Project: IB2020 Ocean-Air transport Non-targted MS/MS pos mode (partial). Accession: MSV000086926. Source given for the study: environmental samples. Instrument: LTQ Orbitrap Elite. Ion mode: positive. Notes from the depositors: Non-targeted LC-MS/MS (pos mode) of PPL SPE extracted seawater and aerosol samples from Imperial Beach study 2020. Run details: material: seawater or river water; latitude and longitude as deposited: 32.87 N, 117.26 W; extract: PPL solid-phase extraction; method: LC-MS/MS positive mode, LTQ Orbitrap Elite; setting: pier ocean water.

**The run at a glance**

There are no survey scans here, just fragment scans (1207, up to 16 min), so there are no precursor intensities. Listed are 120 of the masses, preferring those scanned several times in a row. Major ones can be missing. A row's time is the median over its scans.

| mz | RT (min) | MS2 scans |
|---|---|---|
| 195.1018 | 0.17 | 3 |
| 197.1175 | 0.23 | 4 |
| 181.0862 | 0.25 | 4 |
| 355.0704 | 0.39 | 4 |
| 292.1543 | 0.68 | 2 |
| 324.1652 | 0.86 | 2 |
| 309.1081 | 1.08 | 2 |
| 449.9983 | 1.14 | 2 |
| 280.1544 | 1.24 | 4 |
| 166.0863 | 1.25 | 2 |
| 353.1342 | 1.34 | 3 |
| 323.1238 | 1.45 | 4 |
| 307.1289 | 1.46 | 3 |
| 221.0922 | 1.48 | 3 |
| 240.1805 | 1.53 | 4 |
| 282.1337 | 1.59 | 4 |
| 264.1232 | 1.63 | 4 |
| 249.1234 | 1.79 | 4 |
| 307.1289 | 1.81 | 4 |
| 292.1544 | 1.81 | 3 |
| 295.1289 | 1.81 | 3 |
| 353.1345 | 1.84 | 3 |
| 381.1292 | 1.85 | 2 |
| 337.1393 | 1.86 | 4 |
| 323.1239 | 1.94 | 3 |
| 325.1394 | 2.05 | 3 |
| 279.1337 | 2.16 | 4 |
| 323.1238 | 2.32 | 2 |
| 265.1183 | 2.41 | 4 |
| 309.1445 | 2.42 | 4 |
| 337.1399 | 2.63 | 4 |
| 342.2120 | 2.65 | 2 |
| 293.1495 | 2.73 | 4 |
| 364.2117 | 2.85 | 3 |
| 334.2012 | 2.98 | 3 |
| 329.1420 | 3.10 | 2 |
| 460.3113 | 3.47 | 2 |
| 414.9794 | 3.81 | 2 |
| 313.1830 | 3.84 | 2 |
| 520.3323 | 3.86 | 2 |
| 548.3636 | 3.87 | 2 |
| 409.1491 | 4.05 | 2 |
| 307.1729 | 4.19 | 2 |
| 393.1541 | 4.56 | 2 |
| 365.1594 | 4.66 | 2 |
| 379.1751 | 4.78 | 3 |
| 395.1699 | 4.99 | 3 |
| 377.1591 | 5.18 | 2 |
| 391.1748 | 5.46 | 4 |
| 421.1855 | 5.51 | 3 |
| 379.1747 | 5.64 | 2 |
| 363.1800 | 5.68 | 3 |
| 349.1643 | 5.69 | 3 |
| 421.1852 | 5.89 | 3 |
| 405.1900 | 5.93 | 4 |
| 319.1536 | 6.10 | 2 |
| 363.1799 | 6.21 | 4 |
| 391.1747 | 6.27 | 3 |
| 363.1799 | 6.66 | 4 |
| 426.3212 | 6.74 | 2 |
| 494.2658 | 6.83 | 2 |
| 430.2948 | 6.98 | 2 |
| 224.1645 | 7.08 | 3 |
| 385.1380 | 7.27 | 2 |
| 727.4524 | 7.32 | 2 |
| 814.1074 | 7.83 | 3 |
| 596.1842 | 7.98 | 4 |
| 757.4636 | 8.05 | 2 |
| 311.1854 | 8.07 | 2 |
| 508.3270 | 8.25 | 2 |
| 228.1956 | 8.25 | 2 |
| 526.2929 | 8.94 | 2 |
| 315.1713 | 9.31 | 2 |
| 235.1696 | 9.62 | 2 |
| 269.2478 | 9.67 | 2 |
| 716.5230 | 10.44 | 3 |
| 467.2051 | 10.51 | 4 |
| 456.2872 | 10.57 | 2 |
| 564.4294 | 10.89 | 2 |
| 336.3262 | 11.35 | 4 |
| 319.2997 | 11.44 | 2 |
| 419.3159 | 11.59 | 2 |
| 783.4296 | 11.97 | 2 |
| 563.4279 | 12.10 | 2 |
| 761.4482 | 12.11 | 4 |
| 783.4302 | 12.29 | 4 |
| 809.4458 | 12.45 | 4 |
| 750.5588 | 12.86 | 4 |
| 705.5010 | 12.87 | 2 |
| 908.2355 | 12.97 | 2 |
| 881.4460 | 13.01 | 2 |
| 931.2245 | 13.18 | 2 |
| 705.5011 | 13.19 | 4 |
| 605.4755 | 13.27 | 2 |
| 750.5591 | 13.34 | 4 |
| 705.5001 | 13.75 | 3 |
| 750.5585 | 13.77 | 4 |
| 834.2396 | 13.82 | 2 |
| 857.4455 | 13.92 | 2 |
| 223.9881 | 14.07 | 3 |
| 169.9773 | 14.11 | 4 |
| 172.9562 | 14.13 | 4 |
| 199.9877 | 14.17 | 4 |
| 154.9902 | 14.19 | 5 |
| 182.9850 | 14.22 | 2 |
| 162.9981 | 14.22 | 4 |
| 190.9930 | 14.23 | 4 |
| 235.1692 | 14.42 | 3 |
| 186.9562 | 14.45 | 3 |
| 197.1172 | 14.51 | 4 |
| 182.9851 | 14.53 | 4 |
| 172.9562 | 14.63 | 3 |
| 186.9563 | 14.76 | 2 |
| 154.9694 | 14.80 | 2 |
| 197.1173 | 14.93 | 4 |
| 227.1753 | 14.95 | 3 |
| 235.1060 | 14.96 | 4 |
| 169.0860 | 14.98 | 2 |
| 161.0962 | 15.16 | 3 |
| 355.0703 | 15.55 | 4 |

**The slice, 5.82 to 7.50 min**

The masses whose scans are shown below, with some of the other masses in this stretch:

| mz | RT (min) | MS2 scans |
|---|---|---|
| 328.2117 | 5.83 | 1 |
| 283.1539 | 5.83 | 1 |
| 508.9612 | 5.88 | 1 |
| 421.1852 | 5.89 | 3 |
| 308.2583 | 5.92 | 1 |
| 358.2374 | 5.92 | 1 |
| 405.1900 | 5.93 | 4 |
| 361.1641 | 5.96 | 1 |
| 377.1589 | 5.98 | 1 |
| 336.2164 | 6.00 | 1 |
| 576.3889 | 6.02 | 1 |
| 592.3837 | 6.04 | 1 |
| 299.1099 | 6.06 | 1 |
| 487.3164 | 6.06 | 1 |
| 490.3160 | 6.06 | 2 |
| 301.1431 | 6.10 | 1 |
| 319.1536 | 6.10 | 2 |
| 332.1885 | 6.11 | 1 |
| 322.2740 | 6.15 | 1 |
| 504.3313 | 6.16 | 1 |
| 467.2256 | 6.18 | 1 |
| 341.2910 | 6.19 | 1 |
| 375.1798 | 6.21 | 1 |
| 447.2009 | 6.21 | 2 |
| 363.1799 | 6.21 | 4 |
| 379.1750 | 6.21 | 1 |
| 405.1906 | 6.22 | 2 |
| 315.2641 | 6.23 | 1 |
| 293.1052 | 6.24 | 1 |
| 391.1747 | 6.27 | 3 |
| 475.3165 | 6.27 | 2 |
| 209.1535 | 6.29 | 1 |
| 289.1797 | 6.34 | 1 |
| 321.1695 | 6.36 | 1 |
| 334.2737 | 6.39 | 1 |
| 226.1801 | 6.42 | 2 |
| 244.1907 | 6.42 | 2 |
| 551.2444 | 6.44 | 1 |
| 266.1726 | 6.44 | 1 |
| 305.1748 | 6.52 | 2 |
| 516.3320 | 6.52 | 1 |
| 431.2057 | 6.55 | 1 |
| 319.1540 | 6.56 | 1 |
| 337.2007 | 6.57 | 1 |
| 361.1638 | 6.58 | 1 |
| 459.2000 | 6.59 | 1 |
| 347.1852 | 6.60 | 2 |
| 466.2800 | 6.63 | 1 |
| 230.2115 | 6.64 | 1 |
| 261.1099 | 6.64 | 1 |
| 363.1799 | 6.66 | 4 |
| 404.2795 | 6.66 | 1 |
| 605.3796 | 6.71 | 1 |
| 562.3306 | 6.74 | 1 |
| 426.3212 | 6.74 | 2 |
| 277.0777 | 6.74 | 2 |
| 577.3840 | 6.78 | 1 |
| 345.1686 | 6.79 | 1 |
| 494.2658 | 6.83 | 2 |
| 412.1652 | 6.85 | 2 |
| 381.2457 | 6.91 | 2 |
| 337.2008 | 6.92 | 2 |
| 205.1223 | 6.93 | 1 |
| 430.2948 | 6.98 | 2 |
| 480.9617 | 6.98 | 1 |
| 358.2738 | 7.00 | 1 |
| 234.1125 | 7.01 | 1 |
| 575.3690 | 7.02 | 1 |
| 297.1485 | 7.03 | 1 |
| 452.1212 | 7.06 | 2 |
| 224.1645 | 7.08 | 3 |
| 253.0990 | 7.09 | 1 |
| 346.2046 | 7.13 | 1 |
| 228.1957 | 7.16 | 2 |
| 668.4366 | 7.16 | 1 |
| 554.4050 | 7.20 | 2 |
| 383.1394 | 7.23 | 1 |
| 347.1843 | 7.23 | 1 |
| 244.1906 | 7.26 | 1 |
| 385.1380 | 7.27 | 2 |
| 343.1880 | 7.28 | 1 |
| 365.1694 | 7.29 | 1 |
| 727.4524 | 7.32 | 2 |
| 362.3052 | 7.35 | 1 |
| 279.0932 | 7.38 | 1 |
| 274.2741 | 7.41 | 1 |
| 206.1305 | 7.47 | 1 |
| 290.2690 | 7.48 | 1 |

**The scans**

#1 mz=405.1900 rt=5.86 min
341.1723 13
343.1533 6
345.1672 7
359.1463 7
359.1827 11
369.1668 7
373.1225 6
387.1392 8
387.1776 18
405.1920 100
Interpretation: Neutral losses: H2O to 387.1776, 2 H2O to 369.1668, CH2O2 to 359.1827, CH2O2 + H2O to 341.1723. Candidate ion formulas, none certain: C17H30ClN4O5+, score 0.09. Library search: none.

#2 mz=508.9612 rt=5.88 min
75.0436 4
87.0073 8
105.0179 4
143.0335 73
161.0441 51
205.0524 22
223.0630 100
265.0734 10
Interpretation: Small ions: 161.0441 C6H9O5+, 143.0335 C6H7O4+, 87.0073 C3H3O3+. No confident formula. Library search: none.

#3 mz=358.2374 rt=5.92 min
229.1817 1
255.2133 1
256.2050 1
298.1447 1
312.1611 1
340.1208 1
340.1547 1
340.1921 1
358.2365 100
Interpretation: Tentative composition C22H32NO3+. A better scan would help confirm this.

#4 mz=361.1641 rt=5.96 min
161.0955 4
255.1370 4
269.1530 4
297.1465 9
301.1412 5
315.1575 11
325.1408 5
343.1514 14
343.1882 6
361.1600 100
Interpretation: Neutral losses: H2O to 343.1514, CH2O2 to 315.1575, C2H4O2 to 301.1412, CH2O2 + H2O to 297.1465. Candidate ion formulas, none certain: C12H29N2O8S+, score 0.18. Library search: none.

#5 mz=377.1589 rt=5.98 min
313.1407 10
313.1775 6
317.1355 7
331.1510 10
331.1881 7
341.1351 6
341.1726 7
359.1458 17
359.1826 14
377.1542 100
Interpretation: Neutral losses: CH2O2 + H2O to 313.1407. No confident formula. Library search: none.

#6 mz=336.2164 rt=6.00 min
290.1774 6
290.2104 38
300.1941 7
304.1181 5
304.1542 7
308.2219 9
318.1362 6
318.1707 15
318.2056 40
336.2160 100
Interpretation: The ion is C19H30NO4+. Confidence 0.94.

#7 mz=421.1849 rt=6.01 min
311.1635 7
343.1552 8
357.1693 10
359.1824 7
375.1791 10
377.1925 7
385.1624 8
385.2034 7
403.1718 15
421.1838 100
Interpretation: Neutral losses: 2 H2O to 385.1624, CH2O2 to 375.1791. Likely formula C22H28O8 ([M+H]+, ion C22H29O8+). Confidence 0.75.

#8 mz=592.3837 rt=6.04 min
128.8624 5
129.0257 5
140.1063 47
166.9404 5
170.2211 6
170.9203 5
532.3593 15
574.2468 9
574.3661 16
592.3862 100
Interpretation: Small ions: 140.1063 C8H14NO+. No confident formula. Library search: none.

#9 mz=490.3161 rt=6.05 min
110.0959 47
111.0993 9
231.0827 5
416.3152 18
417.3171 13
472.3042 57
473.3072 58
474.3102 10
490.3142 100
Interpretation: Neutral losses: H2O to 472.3042, C2H2O3 to 416.3152. Tentative composition C28H44NO6+. Confidence 0.62.
Possible structures for C28H43NO6 [M+H]+ (probability):
  Borrelidin, CC1CC(C)CC(C)C(O)C(C#N)=CC=CCC(C2CCCC2C(=O)O)OC(=O)CC(O)C(C)C1 18%
  none of these 82%

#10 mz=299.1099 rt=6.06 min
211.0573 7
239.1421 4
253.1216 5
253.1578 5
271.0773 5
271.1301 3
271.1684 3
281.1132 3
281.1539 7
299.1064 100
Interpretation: Likely calcium adduct ion: CaC12H23N2O2S+. Confidence 0.62.

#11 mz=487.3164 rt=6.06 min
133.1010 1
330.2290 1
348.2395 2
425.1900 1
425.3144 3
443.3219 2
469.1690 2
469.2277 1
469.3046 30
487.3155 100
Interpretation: Likely formula C28H42N2O5 ([M+H]+, ion C28H43N2O5+). Confidence 0.76.

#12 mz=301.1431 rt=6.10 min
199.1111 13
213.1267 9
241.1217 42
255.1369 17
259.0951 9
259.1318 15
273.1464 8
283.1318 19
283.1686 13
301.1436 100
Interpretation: The ion is C18H21O4+. Confidence 0.99.

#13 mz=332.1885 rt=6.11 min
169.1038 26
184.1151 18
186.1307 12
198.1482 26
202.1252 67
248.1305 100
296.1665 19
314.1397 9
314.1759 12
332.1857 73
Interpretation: Neutral losses: H2O to 314.1759, 2 H2O to 296.1665, C6H10O4 to 186.1307. Candidate ion formulas, none certain: C16H30NO4S+, score 0.89. The first would be C16H29NO4S as [M+H]+. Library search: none.

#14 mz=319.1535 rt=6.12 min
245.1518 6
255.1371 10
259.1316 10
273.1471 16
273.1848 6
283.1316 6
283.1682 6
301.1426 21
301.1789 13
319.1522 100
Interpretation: Neutral losses: H2O to 301.1426, CH2O2 to 273.1471, C2H4O2 to 259.1316, CH2O2 + H2O to 255.1371. Likely formula C18H22O5 ([M+H]+, ion C18H23O5+). Confidence 0.86.

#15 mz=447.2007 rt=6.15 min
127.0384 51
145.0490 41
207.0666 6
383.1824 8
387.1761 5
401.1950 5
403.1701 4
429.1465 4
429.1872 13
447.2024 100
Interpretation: Neutral losses: CH2O2 to 401.1950, CH2O2 + H2O to 383.1824. The ion is C24H31O8+. A better scan would help confirm this. Confidence 0.95.

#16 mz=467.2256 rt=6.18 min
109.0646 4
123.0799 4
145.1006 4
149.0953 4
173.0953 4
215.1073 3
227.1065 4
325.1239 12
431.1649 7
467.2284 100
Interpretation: Small ions: 149.0953 C10H13O+, 145.1006 C11H13+, 123.0799 C8H11O+, 109.0646 C7H9O+. No confident formula. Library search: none.

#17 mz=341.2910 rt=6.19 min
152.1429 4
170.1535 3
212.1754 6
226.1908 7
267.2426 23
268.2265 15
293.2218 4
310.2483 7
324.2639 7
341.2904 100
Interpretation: Likely formula C18H36N4O2 ([M+H]+, ion C18H37N4O2+). Confidence 0.80.

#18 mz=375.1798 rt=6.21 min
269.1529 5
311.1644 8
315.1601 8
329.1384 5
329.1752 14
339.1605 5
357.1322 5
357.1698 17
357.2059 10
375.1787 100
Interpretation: Likely formula C21H26O6 ([M+H]+, ion C21H27O6+).

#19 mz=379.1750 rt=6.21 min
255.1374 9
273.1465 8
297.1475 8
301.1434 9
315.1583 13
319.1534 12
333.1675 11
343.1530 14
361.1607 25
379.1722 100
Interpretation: Neutral losses: 2 H2O to 343.1530, CH2O2 to 333.1675, C2H4O2 to 319.1534, CH2O2 + H2O to 315.1583. Likely formula C20H26O7 ([M+H]+, ion C20H27O7+). Confidence 0.85.

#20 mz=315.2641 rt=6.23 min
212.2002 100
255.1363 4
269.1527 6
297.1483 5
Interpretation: [M+H]+ of C17H34N2O3, probably 2-[3-(decanoylamino)propyl-dimethylazaniumyl]acetate, CCCCCCCCCC(=O)NCCC[N+](C)(C)CC(=O)[O-]. Confidence 0.72.
Possible structures for C17H34N2O3 [M+H]+ (probability):
  2-[3-(decanoylamino)propyl-dimethylazaniumyl]acetate, CCCCCCCCCC(=O)NCCC[N+](C)(C)CC(=O)[O-] 72%
  none of these 28%

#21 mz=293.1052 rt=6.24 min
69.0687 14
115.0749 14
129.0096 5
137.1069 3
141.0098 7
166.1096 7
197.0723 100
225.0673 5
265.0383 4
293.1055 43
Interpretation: Level 2: Climbazole | C15H17ClN2O2 | [M+H]+ | c1cc(OC(C(=O)C(C)(C)C)n2ccnc2)ccc1Cl

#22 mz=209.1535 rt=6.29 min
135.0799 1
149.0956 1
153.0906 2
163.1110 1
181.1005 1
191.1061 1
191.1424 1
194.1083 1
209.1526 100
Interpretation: Neutral losses: H2O to 191.1424, C2H6O to 163.1110, C4H8 to 153.0906. Likely formula C13H20O2 ([M+H]+, ion C13H21O2+). Confidence 0.84.

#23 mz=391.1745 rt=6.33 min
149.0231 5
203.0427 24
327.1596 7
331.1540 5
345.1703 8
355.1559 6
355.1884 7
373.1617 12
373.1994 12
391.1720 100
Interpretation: Neutral losses: H2O to 373.1617. The ion is C21H27O7+.

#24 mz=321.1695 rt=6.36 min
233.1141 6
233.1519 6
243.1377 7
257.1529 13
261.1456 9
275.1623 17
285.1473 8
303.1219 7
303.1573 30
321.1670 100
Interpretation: Neutral losses: H2O to 303.1573, 2 H2O to 285.1473, CH2O2 to 275.1623, CH2O2 + H2O to 257.1529. The ion is C18H25O5+. A better scan would help confirm this. Confidence 0.94.

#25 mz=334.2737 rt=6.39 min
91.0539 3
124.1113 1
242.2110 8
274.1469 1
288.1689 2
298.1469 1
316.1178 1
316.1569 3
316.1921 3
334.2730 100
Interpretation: Tentative composition C21H36NO2+.

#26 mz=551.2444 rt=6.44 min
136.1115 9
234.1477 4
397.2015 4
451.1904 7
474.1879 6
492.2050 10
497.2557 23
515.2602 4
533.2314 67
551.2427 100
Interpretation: Neutral losses: H2O to 533.2314. Small ions: 136.1115 C9H14N+. No confident formula. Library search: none.

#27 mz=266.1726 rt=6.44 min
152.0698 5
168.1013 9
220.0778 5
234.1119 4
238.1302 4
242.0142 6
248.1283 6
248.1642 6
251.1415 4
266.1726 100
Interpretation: Tentative composition C13H25NNaO3+. This ion alone may not settle the call.

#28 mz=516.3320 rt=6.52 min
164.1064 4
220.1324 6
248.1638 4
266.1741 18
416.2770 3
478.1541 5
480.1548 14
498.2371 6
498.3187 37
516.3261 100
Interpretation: Neutral losses: H2O to 498.3187. Small ions: 164.1064 C10H14NO+. No confident formula. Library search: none.

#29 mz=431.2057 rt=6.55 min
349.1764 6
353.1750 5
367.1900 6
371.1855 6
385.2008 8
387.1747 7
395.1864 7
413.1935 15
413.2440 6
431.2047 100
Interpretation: Neutral losses: H2O to 413.1935. The ion is C24H31O7+.

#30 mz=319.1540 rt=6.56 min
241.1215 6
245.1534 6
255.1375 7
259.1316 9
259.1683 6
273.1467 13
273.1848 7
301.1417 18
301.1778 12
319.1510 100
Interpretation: Neutral losses: H2O to 301.1417, CH2O2 to 273.1467, C2H4O2 to 259.1316, CH2O2 + H2O to 255.1375. No confident formula. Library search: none.

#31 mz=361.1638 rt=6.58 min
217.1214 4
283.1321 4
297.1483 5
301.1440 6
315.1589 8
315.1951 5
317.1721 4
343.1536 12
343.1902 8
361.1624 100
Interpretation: Neutral losses: CO2 to 317.1721. Likely formula C20H24O6 ([M+H]+, ion C20H25O6+). Confidence 0.81.

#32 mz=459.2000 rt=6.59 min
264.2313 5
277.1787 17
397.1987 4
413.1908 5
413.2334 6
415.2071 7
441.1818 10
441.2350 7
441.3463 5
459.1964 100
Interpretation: No confident formula. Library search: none.

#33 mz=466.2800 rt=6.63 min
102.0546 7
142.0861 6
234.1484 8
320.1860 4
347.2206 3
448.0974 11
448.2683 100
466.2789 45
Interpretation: Tentative composition C25H40NO7+. Confidence 0.70.

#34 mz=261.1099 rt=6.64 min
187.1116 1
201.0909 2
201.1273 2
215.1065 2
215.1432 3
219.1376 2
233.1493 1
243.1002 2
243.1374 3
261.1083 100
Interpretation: Tentative composition C13H18NaO4+. A better scan would help confirm this.

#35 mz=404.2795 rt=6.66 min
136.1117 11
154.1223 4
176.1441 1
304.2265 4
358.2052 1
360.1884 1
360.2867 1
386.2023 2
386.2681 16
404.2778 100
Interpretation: The ion is C24H38NO4+. Confidence 0.99.

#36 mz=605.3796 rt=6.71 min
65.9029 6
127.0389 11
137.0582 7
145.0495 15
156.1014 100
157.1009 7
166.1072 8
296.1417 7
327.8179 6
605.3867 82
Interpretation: Small ions: 166.1072 C6H16NO4+, 157.1009 C12H13+, 156.1014 C8H14NO2+, 127.0389 C6H7O3+. Candidate ion formulas, none certain: C33H53N2O8+, score 0.36. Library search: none.

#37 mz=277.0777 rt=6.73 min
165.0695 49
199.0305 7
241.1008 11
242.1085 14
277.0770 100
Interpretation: The ion is C19H14Cl+. Confidence 0.97.

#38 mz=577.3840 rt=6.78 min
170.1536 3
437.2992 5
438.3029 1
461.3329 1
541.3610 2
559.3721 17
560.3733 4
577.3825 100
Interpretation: Tentative composition C32H53N2O7+. Confidence 0.66.

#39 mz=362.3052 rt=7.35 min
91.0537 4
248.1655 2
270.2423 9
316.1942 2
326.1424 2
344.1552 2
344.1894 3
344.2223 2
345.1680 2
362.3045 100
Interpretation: The ion is C23H40NO2+.

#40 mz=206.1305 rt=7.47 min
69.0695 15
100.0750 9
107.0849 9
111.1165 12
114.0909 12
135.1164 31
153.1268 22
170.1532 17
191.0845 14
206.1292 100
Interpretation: Neutral losses: HCl to 170.1532. Small ions: 170.1532 C10H20NO+, 153.1268 C10H17O+, 135.1164 C10H15+, 114.0909 C6H12NO+, 69.0695 C5H9+. No confident formula. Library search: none.

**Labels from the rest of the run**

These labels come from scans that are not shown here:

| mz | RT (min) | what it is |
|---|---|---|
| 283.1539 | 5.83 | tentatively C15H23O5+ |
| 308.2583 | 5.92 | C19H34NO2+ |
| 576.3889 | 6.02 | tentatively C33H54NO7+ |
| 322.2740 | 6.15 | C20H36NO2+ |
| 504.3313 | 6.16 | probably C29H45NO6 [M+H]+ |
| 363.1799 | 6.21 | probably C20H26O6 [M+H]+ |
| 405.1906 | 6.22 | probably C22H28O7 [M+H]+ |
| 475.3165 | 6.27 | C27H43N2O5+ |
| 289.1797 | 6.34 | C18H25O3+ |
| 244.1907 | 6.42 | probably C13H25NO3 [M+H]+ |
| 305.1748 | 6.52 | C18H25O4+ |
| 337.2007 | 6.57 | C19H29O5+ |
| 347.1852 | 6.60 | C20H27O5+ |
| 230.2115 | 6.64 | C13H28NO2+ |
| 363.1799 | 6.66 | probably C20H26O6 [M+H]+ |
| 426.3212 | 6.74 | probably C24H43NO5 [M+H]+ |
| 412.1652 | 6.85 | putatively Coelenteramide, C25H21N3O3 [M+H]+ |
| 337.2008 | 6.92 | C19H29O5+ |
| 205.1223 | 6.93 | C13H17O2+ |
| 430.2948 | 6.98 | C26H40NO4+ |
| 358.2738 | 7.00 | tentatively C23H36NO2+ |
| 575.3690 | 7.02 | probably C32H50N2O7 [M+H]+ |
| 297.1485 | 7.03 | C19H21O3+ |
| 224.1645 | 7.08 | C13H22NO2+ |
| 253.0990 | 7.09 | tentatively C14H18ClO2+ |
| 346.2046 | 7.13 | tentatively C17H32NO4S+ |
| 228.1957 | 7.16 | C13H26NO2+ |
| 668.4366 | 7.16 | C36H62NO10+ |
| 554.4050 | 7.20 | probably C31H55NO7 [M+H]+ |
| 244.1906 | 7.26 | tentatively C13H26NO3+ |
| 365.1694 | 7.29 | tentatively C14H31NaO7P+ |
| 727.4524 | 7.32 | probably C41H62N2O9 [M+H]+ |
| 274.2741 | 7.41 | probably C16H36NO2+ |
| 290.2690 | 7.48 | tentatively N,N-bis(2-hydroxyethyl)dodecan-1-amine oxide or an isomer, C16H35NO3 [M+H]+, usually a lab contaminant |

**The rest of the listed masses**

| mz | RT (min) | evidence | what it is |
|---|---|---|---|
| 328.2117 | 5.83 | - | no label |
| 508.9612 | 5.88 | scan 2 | no label |
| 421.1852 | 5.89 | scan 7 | probably C22H28O8 [M+H]+ |
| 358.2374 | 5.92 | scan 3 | tentatively C22H32NO3+ |
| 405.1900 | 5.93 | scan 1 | no label |
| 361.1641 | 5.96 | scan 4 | no label |
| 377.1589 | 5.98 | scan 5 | no label |
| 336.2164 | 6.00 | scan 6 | C19H30NO4+ |
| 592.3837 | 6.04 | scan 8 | no label |
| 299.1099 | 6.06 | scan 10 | probably a calcium adduct ion |
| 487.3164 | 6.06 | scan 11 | probably C28H42N2O5 [M+H]+ |
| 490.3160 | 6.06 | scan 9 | tentatively C28H44NO6+ |
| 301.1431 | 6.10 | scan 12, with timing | probably [M+H-H2O]+ of the molecule that gives 319.1536 (C18H22O5) |
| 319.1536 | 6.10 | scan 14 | probably C18H22O5 [M+H]+ |
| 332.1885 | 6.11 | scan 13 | no label |
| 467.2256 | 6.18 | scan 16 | no label |
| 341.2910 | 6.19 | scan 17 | probably C18H36N4O2 [M+H]+ |
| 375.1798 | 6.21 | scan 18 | probably C21H26O6 [M+H]+ |
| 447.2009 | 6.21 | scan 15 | probably C24H31O8+ |
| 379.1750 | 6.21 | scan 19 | probably C20H26O7 [M+H]+ |
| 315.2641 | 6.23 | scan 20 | likely 2-[3-(decanoylamino)propyl-dimethylazaniumyl]acetate, C17H34N2O3 [M+H]+, usually a lab contaminant |
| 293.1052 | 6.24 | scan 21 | putatively Climbazole, C15H17ClN2O2 [M+H]+ |
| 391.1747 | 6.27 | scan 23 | probably C21H27O7+ |
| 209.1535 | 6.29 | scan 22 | probably C13H20O2 [M+H]+ |
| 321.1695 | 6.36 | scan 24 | probably C18H25O5+ |
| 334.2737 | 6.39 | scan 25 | tentatively C21H36NO2+ |
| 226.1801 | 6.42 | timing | probably [M+H-H2O]+ of the molecule that gives 244.1907 (C13H25NO3) |
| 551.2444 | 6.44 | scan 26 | no label |
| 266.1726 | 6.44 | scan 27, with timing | probably [M+Na]+ of the molecule that gives 244.1907 (C13H25NO3) |
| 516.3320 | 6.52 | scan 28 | no label |
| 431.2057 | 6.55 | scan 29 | probably C24H31O7+ |
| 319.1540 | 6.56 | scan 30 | no label |
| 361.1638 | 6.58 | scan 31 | probably C20H24O6 [M+H]+ |
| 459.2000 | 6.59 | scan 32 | no label |
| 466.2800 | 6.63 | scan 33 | tentatively C25H40NO7+ |
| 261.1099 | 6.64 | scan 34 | tentatively C13H18NaO4+ |
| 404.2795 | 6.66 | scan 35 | C24H38NO4+ |
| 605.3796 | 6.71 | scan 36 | no label |
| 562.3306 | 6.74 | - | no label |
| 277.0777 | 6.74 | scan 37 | C19H14Cl+ |
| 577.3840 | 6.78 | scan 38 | tentatively C32H53N2O7+ |
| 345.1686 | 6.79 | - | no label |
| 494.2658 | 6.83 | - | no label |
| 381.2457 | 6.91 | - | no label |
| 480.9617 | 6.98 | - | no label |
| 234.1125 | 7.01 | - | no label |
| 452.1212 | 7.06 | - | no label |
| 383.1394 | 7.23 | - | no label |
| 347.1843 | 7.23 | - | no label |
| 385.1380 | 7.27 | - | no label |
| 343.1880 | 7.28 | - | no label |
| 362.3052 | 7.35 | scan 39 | probably C23H40NO2+ |
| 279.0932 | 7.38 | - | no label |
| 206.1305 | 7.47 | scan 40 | no label |

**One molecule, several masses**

- At 6.10 min, 2 masses probably come from one molecule, C18H22O5: 319.1536 [M+H]+ and 301.1431 [M+H-H2O]+.
- At 6.42 min, 3 masses probably come from one molecule, C13H25NO3: 244.1907 [M+H]+, 266.1726 [M+Na]+ and 226.1801 [M+H-H2O]+.